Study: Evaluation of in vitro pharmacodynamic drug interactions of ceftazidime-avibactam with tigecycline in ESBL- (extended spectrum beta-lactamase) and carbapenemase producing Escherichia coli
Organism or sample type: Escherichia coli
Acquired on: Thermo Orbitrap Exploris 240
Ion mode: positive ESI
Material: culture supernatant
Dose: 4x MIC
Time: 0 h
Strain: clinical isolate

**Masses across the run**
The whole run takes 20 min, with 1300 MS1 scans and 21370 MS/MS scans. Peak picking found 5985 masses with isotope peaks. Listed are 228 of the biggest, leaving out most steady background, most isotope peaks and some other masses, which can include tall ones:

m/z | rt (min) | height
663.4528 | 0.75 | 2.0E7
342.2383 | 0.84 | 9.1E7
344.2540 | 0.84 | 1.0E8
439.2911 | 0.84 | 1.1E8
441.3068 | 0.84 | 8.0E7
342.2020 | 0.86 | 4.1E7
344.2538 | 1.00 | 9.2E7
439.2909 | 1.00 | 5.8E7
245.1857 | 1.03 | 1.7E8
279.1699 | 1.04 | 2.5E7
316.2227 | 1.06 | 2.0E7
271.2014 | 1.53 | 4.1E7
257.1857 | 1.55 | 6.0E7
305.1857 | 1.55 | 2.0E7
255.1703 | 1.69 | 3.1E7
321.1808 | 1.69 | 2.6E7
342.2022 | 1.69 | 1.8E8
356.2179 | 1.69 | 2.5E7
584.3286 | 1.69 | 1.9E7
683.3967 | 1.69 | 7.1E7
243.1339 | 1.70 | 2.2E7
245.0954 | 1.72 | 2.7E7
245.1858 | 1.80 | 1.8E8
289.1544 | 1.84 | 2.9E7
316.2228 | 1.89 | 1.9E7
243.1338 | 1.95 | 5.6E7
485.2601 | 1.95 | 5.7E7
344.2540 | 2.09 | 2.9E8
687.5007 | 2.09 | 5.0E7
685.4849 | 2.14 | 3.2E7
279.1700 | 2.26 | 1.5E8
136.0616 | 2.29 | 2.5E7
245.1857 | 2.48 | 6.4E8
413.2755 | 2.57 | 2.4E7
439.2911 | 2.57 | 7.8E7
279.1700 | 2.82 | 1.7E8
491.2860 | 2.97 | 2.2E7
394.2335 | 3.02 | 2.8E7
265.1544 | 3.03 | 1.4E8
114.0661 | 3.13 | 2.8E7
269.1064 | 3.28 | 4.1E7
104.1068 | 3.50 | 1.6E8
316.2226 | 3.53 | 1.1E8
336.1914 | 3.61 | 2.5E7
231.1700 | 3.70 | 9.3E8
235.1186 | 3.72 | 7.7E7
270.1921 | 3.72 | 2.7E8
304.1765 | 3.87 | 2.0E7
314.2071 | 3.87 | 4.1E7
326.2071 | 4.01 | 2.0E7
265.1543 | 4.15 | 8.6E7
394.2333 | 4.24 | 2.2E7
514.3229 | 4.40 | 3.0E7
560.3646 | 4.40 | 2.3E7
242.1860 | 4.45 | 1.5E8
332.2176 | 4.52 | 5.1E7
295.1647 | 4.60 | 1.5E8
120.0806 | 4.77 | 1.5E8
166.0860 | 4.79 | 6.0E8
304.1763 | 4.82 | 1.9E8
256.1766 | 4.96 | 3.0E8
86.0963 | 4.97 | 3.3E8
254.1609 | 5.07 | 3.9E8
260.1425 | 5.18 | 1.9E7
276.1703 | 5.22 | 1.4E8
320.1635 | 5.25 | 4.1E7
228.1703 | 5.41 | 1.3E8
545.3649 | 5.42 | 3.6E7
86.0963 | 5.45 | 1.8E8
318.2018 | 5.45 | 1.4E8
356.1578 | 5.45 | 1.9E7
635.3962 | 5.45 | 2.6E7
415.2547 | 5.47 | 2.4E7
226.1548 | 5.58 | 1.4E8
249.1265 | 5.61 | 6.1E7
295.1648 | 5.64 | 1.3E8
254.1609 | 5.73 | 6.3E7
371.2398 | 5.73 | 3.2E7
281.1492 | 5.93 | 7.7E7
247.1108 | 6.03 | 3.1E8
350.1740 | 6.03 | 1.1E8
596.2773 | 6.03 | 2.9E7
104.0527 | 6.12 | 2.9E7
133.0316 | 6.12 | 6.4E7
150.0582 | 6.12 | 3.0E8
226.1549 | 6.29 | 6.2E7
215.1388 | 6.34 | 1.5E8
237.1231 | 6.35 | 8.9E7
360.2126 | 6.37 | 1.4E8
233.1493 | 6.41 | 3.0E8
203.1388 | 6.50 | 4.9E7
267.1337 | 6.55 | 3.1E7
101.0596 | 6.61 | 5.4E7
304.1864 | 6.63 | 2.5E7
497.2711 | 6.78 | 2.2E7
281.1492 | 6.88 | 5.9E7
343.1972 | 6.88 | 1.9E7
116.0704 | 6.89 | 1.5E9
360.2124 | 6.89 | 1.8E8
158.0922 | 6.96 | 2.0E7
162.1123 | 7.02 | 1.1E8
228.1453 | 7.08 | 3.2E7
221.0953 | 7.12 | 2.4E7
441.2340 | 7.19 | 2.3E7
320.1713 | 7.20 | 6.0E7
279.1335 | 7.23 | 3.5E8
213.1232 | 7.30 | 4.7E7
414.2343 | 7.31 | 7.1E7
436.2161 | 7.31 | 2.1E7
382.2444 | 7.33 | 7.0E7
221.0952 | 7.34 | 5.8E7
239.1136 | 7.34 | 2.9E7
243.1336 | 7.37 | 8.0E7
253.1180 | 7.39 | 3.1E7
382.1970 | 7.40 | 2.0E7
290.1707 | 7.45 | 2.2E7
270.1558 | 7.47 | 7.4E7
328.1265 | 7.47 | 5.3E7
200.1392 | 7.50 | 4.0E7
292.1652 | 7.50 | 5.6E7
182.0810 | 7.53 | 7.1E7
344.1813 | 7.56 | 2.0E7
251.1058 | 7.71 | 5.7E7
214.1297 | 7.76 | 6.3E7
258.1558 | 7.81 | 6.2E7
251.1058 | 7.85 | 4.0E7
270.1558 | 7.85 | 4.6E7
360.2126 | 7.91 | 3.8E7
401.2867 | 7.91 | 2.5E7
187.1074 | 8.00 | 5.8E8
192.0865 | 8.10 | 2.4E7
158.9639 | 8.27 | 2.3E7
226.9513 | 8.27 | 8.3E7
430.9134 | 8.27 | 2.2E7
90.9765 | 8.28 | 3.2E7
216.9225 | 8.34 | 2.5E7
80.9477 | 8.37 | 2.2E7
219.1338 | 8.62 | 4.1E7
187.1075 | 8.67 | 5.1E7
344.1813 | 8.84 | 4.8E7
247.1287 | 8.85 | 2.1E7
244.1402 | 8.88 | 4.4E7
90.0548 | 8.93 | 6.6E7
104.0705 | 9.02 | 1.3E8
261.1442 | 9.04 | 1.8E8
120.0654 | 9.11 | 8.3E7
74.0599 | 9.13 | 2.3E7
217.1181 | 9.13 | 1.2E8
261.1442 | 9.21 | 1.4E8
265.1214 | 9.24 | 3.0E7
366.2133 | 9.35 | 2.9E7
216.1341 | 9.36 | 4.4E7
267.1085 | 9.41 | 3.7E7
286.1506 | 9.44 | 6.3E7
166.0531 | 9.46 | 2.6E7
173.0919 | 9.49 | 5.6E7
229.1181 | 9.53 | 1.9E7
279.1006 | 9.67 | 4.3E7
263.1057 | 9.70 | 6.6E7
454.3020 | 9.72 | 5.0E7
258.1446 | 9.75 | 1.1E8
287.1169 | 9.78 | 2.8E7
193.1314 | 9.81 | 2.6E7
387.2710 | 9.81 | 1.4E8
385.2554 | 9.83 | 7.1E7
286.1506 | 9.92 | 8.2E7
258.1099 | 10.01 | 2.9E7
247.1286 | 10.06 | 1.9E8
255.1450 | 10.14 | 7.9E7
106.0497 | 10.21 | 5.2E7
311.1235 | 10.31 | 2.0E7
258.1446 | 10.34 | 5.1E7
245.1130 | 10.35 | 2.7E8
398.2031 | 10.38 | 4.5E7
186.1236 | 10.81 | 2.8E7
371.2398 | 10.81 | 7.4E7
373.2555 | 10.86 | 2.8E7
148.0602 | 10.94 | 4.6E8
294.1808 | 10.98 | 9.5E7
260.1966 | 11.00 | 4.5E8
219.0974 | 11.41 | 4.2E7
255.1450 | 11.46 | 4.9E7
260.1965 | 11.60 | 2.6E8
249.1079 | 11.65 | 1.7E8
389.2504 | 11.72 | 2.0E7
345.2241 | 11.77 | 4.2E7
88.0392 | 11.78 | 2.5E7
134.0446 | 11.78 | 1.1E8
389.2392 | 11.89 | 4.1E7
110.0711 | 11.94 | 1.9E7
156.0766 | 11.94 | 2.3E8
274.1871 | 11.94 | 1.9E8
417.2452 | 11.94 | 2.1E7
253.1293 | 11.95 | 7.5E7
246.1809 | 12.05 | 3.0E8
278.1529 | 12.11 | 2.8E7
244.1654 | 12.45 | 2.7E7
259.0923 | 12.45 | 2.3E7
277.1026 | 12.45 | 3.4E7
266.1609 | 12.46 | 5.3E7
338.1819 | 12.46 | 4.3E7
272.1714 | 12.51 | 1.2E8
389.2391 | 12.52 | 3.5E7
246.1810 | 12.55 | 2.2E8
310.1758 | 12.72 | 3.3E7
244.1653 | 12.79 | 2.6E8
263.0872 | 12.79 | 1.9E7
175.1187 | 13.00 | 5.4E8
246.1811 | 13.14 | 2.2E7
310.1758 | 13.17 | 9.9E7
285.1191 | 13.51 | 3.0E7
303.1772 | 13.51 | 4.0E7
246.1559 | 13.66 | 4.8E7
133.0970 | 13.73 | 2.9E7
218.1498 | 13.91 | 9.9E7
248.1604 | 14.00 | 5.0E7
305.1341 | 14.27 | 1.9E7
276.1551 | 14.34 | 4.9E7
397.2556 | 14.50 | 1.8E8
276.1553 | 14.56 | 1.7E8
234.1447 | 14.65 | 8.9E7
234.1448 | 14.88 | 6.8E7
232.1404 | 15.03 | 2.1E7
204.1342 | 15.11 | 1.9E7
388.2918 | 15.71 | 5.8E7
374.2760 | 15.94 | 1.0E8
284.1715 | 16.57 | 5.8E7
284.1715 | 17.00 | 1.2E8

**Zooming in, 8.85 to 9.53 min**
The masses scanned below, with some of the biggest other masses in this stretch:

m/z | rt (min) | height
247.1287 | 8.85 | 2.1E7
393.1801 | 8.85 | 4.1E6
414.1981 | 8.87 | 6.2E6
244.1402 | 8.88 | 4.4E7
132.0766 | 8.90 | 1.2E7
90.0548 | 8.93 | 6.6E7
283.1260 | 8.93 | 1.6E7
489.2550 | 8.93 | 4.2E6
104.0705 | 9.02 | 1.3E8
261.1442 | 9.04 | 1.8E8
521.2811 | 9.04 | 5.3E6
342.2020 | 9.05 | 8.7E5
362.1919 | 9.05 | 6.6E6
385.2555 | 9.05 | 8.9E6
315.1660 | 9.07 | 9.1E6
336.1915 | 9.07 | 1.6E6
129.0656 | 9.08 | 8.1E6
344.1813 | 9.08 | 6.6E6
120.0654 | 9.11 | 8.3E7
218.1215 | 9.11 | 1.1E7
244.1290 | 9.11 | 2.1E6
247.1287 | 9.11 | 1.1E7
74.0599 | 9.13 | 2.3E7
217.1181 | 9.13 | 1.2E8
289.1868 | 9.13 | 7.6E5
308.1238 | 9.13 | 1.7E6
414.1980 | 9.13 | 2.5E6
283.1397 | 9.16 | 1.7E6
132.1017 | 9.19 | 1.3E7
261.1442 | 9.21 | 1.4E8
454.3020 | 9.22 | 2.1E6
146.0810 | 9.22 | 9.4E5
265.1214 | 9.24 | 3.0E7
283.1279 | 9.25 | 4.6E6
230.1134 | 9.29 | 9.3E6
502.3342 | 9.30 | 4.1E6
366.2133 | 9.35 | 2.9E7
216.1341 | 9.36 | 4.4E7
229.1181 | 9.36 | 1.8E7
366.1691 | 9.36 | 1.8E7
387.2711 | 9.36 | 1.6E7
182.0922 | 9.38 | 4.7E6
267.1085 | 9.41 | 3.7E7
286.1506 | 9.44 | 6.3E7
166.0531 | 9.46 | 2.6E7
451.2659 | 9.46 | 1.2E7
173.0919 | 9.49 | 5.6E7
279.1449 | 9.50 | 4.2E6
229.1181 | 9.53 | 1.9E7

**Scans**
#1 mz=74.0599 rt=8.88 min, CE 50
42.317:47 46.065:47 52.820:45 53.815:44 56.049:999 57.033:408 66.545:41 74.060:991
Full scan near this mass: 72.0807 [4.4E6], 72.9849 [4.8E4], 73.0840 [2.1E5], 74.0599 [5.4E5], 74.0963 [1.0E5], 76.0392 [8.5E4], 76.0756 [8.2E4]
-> C3H8NO+; most likely C3H7NO as [M+H]+. No structure assigned. Confidence 0.89.
Fragment ions:
74.060 precursor
57.033 C3H5O+ loss of NH3
56.049 C3H6N+ loss of H2O
46.065 C2H8N+ loss of CO
Candidates for C3H7NO [M+H]+, with the chance of each:
Aminoacetone, CC(=O)CN 0.39
Propanamide, CCC(N)=O 0.09
2-aminoprop-2-en-1-ol, C=C(N)CO 0.03
other 0.49

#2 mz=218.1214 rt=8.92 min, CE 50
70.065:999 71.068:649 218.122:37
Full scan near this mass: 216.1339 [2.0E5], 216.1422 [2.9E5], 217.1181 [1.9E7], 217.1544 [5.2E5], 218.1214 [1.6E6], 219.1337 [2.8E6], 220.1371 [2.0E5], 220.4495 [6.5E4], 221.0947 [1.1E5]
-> C9H17N2O4+; most likely C9H16N2O4 as [M+H]+. No structure assigned. Confidence 0.93. Likely class: Carboxylic acids and derivatives. The selected precursor is its M+1 isotope peak.

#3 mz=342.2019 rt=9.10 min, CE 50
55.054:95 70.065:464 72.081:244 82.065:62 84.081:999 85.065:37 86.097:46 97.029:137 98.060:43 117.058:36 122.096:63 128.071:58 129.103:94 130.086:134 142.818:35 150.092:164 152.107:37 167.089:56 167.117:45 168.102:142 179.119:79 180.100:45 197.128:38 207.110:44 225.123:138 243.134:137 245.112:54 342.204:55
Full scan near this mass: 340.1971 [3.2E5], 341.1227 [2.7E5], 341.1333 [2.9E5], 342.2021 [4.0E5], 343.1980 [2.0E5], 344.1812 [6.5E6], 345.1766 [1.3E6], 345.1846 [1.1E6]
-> The ion is C16H28N3O5+. Confidence 0.92. Likely class: Carboxylic acids and derivatives.
Fragment ions:
342.204 precursor
243.134 C11H19N2O4+ loss of C5H9NO
225.123 C11H17N2O3+
179.119 C10H15N2O+
168.102 C9H14NO2+
167.117 C9H15N2O+
150.092 C9H12NO+
130.086 C6H12NO2+
129.103 C6H13N2O+
128.071 C6H10NO2+
122.096 C8H12N+
98.060 C5H8NO+
97.029 C5H5O2+
86.097 C5H12N+
84.081 C5H10N+
82.065 C5H8N+
72.081 C4H10N+
70.065 C4H8N+
55.054 C4H7+

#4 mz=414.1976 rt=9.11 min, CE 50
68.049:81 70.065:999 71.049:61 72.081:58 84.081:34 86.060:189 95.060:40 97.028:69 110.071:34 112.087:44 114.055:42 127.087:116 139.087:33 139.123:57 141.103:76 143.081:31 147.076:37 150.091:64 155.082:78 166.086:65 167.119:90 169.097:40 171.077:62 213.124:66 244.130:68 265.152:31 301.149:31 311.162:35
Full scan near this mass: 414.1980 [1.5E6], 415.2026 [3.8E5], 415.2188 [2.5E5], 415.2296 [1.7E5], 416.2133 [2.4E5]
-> C17H28N5O7+; most likely C17H27N5O7 as [M+H]+. No structure assigned. Confidence 0.94. Likely class: Polypeptides.
Fragment ions:
244.130 C10H18N3O4+
213.124 C10H17N2O3+
171.077 C7H11N2O3+
167.119 C9H15N2O+
166.086 C9H12NO2+
155.082 C7H11N2O2+
150.091 C9H12NO+
141.103 C7H13N2O+
139.123 C8H15N2+
127.087 C6H11N2O+
114.055 C5H8NO2+
112.087 C5H10N3+
97.028 C5H5O2+
95.060 C5H7N2+
86.060 C4H8NO+
72.081 C4H10N+
71.049 C4H7O+
70.065 C4H8N+
68.049 C4H6N+
Candidates for C17H27N5O7 [M+H]+, with the chance of each:
CC(NC(=O)C1CCCN1C(=O)CNC(=O)C1CC(O)CN1)C(=O)NCC(=O)O (in silico) 0.17
other 0.83

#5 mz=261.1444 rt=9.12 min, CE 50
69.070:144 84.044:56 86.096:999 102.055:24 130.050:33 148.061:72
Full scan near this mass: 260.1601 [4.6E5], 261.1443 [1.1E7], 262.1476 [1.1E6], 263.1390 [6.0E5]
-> Tentative: Leu-Glu (C11H20N2O5, [M+H]+), CC(C)CC(N)C(=O)NC(CCC(=O)O)C(=O)O, or a close isomer. The isomer Isoleucylglutamate (CCC(C)C(N)C(=O)NC(CCC(=O)O)C(=O)O) fits about as well. Class: Carboxylic acids and derivatives.
Fragment ions:
148.061 C5H10NO4+
130.050 C5H8NO3+
102.055 C4H8NO2+
86.096 C5H12N+
84.044 C4H6NO+
69.070 C5H9+

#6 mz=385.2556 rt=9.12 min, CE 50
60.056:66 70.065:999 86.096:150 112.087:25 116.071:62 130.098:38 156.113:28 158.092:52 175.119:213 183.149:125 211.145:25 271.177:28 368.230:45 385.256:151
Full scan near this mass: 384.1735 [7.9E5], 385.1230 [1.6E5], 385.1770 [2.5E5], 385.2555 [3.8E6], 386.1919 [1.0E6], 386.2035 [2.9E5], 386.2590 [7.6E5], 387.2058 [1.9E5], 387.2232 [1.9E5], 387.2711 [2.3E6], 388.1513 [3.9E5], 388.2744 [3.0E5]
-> C17H33N6O4+; most likely C17H32N6O4 as [M+H]+. No structure assigned. Confidence 1.00. Likely class: Polypeptides.
Fragment ions:
385.256 precursor
368.230 C17H30N5O4+ loss of NH3
183.149 C10H19N2O+
175.119 C6H15N4O2+
158.092 C6H12N3O2+
116.071 C5H10NO2+
86.096 C5H12N+
70.065 C4H8N+
Candidates for C17H32N6O4 [M+H]+, with the chance of each:
prolylisoleucylarginine, CCC(C)C(NC(=O)C1CCCN1)C(=O)NC(CCCN=C(N)N)C(=O)O 0.34
Pro-Leu-Arg, CC(C)CC(NC(=O)C1CCCN1)C(=O)NC(CCCN=C(N)N)C(=O)O 0.05
other 0.61

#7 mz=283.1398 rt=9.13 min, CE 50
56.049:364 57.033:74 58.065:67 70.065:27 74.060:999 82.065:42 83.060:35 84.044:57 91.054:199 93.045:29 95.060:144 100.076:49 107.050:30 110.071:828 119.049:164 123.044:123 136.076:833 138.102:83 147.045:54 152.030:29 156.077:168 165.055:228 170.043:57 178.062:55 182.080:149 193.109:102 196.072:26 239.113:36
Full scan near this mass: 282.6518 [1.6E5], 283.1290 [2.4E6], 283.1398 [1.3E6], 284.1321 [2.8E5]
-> The ion is C12H19N4O4+. Another ion of the same compound would help confirm this. Confidence 0.97.
Fragment ions:
193.109 C9H13N4O+ loss of C3H6O3
182.080 C9H12NO3+
178.062 C8H8N3O2+
165.055 C9H9O3+
156.077 C6H10N3O2+
138.102 C7H12N3+
136.076 C8H10NO+
123.044 C7H7O2+
119.049 C8H7O+
110.071 C5H8N3+
100.076 C5H10NO+
95.060 C5H7N2+
91.054 C7H7+
84.044 C4H6NO+
82.065 C5H8N+
74.060 C3H8NO+
58.065 C3H8N+
57.033 C3H5O+
56.049 C3H6N+

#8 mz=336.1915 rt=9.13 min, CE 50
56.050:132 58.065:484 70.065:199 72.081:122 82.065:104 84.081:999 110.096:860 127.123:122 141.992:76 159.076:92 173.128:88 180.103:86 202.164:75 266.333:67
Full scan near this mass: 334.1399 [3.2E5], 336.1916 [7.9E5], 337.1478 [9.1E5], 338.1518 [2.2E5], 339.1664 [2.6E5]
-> C17H26N3O4+; most likely C17H25N3O4 as [M+H]+. No structure assigned. Confidence 0.96. Likely class: Carboxylic acids and derivatives.
Fragment ions:
180.103 C10H14NO2+
173.128 C8H17N2O2+
159.076 C6H11N2O3+
127.123 C7H15N2+
110.096 C7H12N+
84.081 C5H10N+
82.065 C5H8N+
72.081 C4H10N+
70.065 C4H8N+
58.065 C3H8N+
56.050 C3H6N+
Candidates for C17H25N3O4 [M+H]+, with the chance of each:
NCCCN1CCCC1C(=O)NC(Cc1ccc(O)cc1)C(=O)O (in silico) 0.12
other 0.88

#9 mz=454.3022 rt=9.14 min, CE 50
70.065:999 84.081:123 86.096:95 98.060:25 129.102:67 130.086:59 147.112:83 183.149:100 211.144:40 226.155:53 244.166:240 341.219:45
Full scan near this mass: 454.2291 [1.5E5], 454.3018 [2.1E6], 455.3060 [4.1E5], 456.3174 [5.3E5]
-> C22H40N5O5+; most likely C22H39N5O5 as [M+H]+. No structure assigned. Confidence 1.00. Likely class: Polypeptides.
Fragment ions:
244.166 C11H22N3O3+
226.155 C11H20N3O2+
211.144 C11H19N2O2+
183.149 C10H19N2O+
147.112 C6H15N2O2+
130.086 C6H12NO2+
129.102 C6H13N2O+
86.096 C5H12N+
84.081 C5H10N+
70.065 C4H8N+
Candidates for C22H39N5O5 [M+H]+, with the chance of each:
CCC(C)C(N)C(=O)N1CCCC1C(=O)N1CCCC1C(=O)NC(CCCCN)C(=O)O (in silico) 0.20
other 0.80

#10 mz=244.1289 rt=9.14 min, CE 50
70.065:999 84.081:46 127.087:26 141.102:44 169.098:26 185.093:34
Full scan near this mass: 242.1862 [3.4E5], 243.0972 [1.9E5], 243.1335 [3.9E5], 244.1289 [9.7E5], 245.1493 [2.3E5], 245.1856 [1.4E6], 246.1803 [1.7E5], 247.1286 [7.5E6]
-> C10H18N3O4+; most likely C10H17N3O4 as [M+H]+. No structure assigned. Confidence 0.99.
Fragment ions:
141.102 C7H13N2O+
84.081 C5H10N+
70.065 C4H8N+
Candidates for C10H17N3O4 [M+H]+, with the chance of each:
Gly-Pro-Ala, CC(NC(=O)C1CCCN1C(=O)CN)C(=O)O 0.21
Pro-Ala-Gly, CC(NC(=O)C1CCCN1)C(=O)NCC(=O)O 0.05
other 0.74

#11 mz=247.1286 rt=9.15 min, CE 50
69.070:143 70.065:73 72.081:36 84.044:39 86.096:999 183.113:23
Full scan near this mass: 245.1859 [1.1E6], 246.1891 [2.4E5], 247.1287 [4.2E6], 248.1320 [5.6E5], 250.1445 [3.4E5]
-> C10H19N2O5+; most likely C10H18N2O5 as [M+H]+. No structure assigned. Confidence 1.00. Likely class: Carboxylic acids and derivatives.
Fragment ions:
86.096 C5H12N+
70.065 C4H8N+
69.070 C5H9+
Candidates for C10H18N2O5 [M+H]+, with the chance of each:
Ile-Asp, CCC(C)C(N)C(=O)NC(CC(=O)O)C(=O)O 0.46
Leu-Asp, CC(C)CC(N)C(=O)NC(CC(=O)O)C(=O)O 0.06
other 0.48

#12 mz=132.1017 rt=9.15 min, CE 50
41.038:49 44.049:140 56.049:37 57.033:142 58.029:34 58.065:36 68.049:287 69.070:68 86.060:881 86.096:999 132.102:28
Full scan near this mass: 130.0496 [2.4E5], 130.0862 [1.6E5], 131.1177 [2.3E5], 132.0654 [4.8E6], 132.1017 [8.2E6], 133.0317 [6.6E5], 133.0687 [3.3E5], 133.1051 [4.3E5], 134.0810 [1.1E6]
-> C6H14NO2+; most likely C6H13NO2 as [M+H]+. No structure assigned. Confidence 1.00. Likely class: Carboxylic acids and derivatives.
Fragment ions:
132.102 precursor
86.096 C5H12N+ loss of CH2O2
86.060 C4H8NO+ loss of C2H6O
69.070 C5H9+ loss of CH5NO2
68.049 C4H6N+
57.033 C3H5O+ loss of C3H9NO
44.049 C2H6N+ loss of C4H8O2
41.038 C3H5+ loss of C3H9NO2
Candidates for C6H13NO2 [M+H]+, with the chance of each:
Leucine, CC(C)CC(N)C(=O)O 0.29
Isoleucine, CCC(C)C(N)C(=O)O 0.04
other 0.67

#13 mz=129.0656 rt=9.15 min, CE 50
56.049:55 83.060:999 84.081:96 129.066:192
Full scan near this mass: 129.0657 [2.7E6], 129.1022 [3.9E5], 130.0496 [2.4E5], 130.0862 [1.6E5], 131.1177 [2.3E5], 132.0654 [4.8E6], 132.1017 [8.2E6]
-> The ion is C5H9N2O2+. Confidence 1.00. Likely class: Carboxylic acids and derivatives.
Fragment ions:
129.066 precursor
83.060 C4H7N2+ loss of CH2O2
56.049 C3H6N+ loss of C2H3NO2

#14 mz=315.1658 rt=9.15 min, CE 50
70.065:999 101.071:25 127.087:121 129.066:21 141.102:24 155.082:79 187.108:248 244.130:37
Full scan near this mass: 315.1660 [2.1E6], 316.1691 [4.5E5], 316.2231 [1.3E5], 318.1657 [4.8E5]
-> C13H23N4O5+; most likely C13H22N4O5 as [M+H]+. No structure assigned. Confidence 1.00. Likely class: Polypeptides.
Fragment ions:
187.108 C8H15N2O3+
155.082 C7H11N2O2+
127.087 C6H11N2O+
70.065 C4H8N+
Candidates for C13H22N4O5 [M+H]+, with the chance of each:
CC(N)C(=O)NCC(=O)N1CCCC1C(=O)NC(C)C(=O)O (in silico) 0.21
other 0.79

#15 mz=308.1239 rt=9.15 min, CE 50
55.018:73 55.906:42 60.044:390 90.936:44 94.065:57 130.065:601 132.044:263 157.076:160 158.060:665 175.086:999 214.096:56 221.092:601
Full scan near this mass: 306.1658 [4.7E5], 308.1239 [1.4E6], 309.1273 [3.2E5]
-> C14H18N3O5+; most likely C14H17N3O5 as [M+H]+. No structure assigned. Confidence 0.99. Likely class: Carboxylic acids and derivatives.
Fragment ions:
221.092 C11H13N2O3+ loss of C3H5NO2
214.096 C12H12N3O+ loss of C2H6O4
175.086 C10H11N2O+
158.060 C10H8NO+
157.076 C10H9N2+
132.044 C8H6NO+
130.065 C9H8N+
94.065 C6H8N+
60.044 C2H6NO+
55.018 C3H3O+
Candidates for C14H17N3O5 [M+H]+, with the chance of each:
NC(CO)C(=O)NC(CC1C(=O)Nc2ccccc21)C(=O)O (in silico) 0.12
NC(CC1C(=O)Nc2ccccc21)C(=O)NC(CO)C(=O)O (in silico) 0.05
other 0.83

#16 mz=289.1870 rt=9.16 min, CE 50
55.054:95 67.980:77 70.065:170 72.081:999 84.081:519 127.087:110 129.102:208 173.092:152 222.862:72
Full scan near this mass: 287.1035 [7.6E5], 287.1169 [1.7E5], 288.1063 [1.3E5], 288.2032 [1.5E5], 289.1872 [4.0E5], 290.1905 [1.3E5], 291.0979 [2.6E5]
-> C12H25N4O4+; most likely C12H24N4O4 as [M+H]+. No structure assigned. Confidence 0.96. Likely class: Carboxylic acids and derivatives.
Fragment ions:
173.092 C7H13N2O3+
129.102 C6H13N2O+
127.087 C6H11N2O+
84.081 C5H10N+
72.081 C4H10N+
70.065 C4H8N+
55.054 C4H7+
Candidates for C12H24N4O4 [M+H]+, with the chance of each:
CC(C)C(N)C(=O)NC(CCCCNC(N)=O)C(=O)O (in silico) 0.12
other 0.88

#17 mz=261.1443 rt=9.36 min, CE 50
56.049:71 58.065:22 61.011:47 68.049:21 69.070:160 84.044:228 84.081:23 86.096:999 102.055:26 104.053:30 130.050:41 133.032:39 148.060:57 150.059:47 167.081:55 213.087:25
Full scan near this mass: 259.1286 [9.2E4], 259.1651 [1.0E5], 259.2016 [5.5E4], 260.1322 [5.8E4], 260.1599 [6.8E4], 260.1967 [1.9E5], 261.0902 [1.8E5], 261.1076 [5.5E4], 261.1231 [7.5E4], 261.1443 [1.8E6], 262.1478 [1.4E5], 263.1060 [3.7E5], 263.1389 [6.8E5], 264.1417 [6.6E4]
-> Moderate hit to Leu-Glu, CC(C)CC(N)C(=O)NC(CCC(=O)O)C(=O)O; C11H20N2O5 as [M+H]+. The formula is firmer than the structure. Alternative with the same formula: Isoleucylglutamate (CCC(C)C(N)C(=O)NC(CCC(=O)O)C(=O)O). Compound class: Carboxylic acids and derivatives.
Fragment ions:
148.060 C5H10NO4+
130.050 C5H8NO3+
102.055 C4H8NO2+
86.096 C5H12N+
84.081 C5H10N+
84.044 C4H6NO+
69.070 C5H9+

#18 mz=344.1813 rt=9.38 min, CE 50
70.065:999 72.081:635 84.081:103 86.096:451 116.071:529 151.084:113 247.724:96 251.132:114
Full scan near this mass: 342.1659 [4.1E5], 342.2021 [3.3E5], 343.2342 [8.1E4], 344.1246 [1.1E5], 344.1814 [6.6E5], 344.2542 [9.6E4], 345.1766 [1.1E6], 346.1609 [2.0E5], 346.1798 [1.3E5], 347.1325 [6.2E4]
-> C15H26N3O6+; most likely C15H25N3O6 as [M+H]+. No structure assigned. Confidence 0.98. Likely class: Carboxylic acids and derivatives.
Fragment ions:
116.071 C5H10NO2+
86.096 C5H12N+
84.081 C5H10N+
72.081 C4H10N+
70.065 C4H8N+

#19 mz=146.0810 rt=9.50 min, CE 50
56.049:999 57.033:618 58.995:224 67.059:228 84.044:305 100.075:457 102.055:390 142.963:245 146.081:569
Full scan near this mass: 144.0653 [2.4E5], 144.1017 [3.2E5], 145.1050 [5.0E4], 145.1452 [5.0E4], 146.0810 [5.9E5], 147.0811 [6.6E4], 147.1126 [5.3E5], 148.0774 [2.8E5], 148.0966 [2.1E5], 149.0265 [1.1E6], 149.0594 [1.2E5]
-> The ion is C6H12NO3+. Confidence 0.92.
Fragment ions:
146.081 precursor
102.055 C4H8NO2+ loss of C2H4O
100.075 C5H10NO+ loss of CH2O2
84.044 C4H6NO+ loss of C2H6O2
57.033 C3H5O+ loss of C3H7NO2
56.049 C3H6N+ loss of C3H6O3
Candidates for C6H11NO3 [M+H]+, with the chance of each:
2,5-dimethyl-1,3-oxazolidine-4-carboxylic acid, CC1NC(C(=O)O)C(C)O1 0.16
2-(ethylideneamino)-3-hydroxybutanoic acid, CC=NC(C(=O)O)C(C)O 0.06
other 0.78

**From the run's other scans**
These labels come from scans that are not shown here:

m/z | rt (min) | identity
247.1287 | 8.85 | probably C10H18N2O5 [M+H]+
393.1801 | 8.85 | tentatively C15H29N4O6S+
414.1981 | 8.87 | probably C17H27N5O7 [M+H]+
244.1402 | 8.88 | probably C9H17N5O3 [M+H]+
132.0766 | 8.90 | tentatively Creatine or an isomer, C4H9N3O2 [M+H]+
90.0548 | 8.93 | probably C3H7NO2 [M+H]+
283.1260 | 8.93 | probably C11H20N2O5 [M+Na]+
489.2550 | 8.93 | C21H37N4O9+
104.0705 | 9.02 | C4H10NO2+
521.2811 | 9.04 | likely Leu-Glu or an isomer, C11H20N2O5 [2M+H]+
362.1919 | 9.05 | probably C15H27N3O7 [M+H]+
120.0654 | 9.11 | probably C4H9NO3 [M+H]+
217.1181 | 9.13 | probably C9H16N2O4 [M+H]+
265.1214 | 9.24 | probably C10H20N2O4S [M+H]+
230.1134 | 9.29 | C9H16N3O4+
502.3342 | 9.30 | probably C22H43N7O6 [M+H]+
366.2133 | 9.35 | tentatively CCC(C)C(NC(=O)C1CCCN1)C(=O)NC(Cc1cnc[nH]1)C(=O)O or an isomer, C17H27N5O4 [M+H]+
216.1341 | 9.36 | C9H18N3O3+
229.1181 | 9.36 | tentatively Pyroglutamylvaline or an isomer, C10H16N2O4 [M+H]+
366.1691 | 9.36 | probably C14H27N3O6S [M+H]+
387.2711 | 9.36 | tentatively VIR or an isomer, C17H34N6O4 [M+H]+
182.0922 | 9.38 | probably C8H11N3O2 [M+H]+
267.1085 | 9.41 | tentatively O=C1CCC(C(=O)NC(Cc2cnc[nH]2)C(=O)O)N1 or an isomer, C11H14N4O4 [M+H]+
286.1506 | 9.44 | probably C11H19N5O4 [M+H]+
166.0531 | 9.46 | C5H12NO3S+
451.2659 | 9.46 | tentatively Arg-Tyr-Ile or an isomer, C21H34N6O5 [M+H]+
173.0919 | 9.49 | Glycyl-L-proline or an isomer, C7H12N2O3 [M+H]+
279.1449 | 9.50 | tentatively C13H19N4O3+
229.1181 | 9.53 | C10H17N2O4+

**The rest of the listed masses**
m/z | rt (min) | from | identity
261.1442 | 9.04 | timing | probably [M+H]+ of the molecule that gives 521.2811 (likely Leu-Glu or an isomer)
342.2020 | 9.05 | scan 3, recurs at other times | C16H28N3O5+ (perhaps background, or a peak's tail)
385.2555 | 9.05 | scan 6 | probably C17H32N6O4 [M+H]+
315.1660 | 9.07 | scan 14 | probably C13H22N4O5 [M+H]+
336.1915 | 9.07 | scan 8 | probably C17H25N3O4 [M+H]+
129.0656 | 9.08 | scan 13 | C5H9N2O2+
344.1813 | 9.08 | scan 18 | probably C15H25N3O6 [M+H]+
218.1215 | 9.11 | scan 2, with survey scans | probably an isotope peak of 217.1181
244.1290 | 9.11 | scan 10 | probably C10H17N3O4 [M+H]+
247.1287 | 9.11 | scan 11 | probably C10H18N2O5 [M+H]+
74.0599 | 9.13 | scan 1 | probably C3H7NO [M+H]+
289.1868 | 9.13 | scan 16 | probably C12H24N4O4 [M+H]+
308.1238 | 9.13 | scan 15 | probably C14H17N3O5 [M+H]+
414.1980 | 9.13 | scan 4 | probably C17H27N5O7 [M+H]+
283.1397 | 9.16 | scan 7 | probably C12H19N4O4+
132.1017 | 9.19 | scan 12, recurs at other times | probably C6H13NO2 [M+H]+ (perhaps background, or a peak's tail)
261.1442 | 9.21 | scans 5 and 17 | tentatively Leu-Glu or an isomer, C11H20N2O5 [M+H]+
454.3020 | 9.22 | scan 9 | probably C22H39N5O5 [M+H]+
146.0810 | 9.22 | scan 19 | C6H12NO3+
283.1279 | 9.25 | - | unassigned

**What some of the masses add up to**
- At 9.04 min, 2 masses probably come from one molecule, likely Leu-Glu or an isomer (C11H20N2O5): 521.2811 [2M+H]+ and 261.1442 [M+H]+.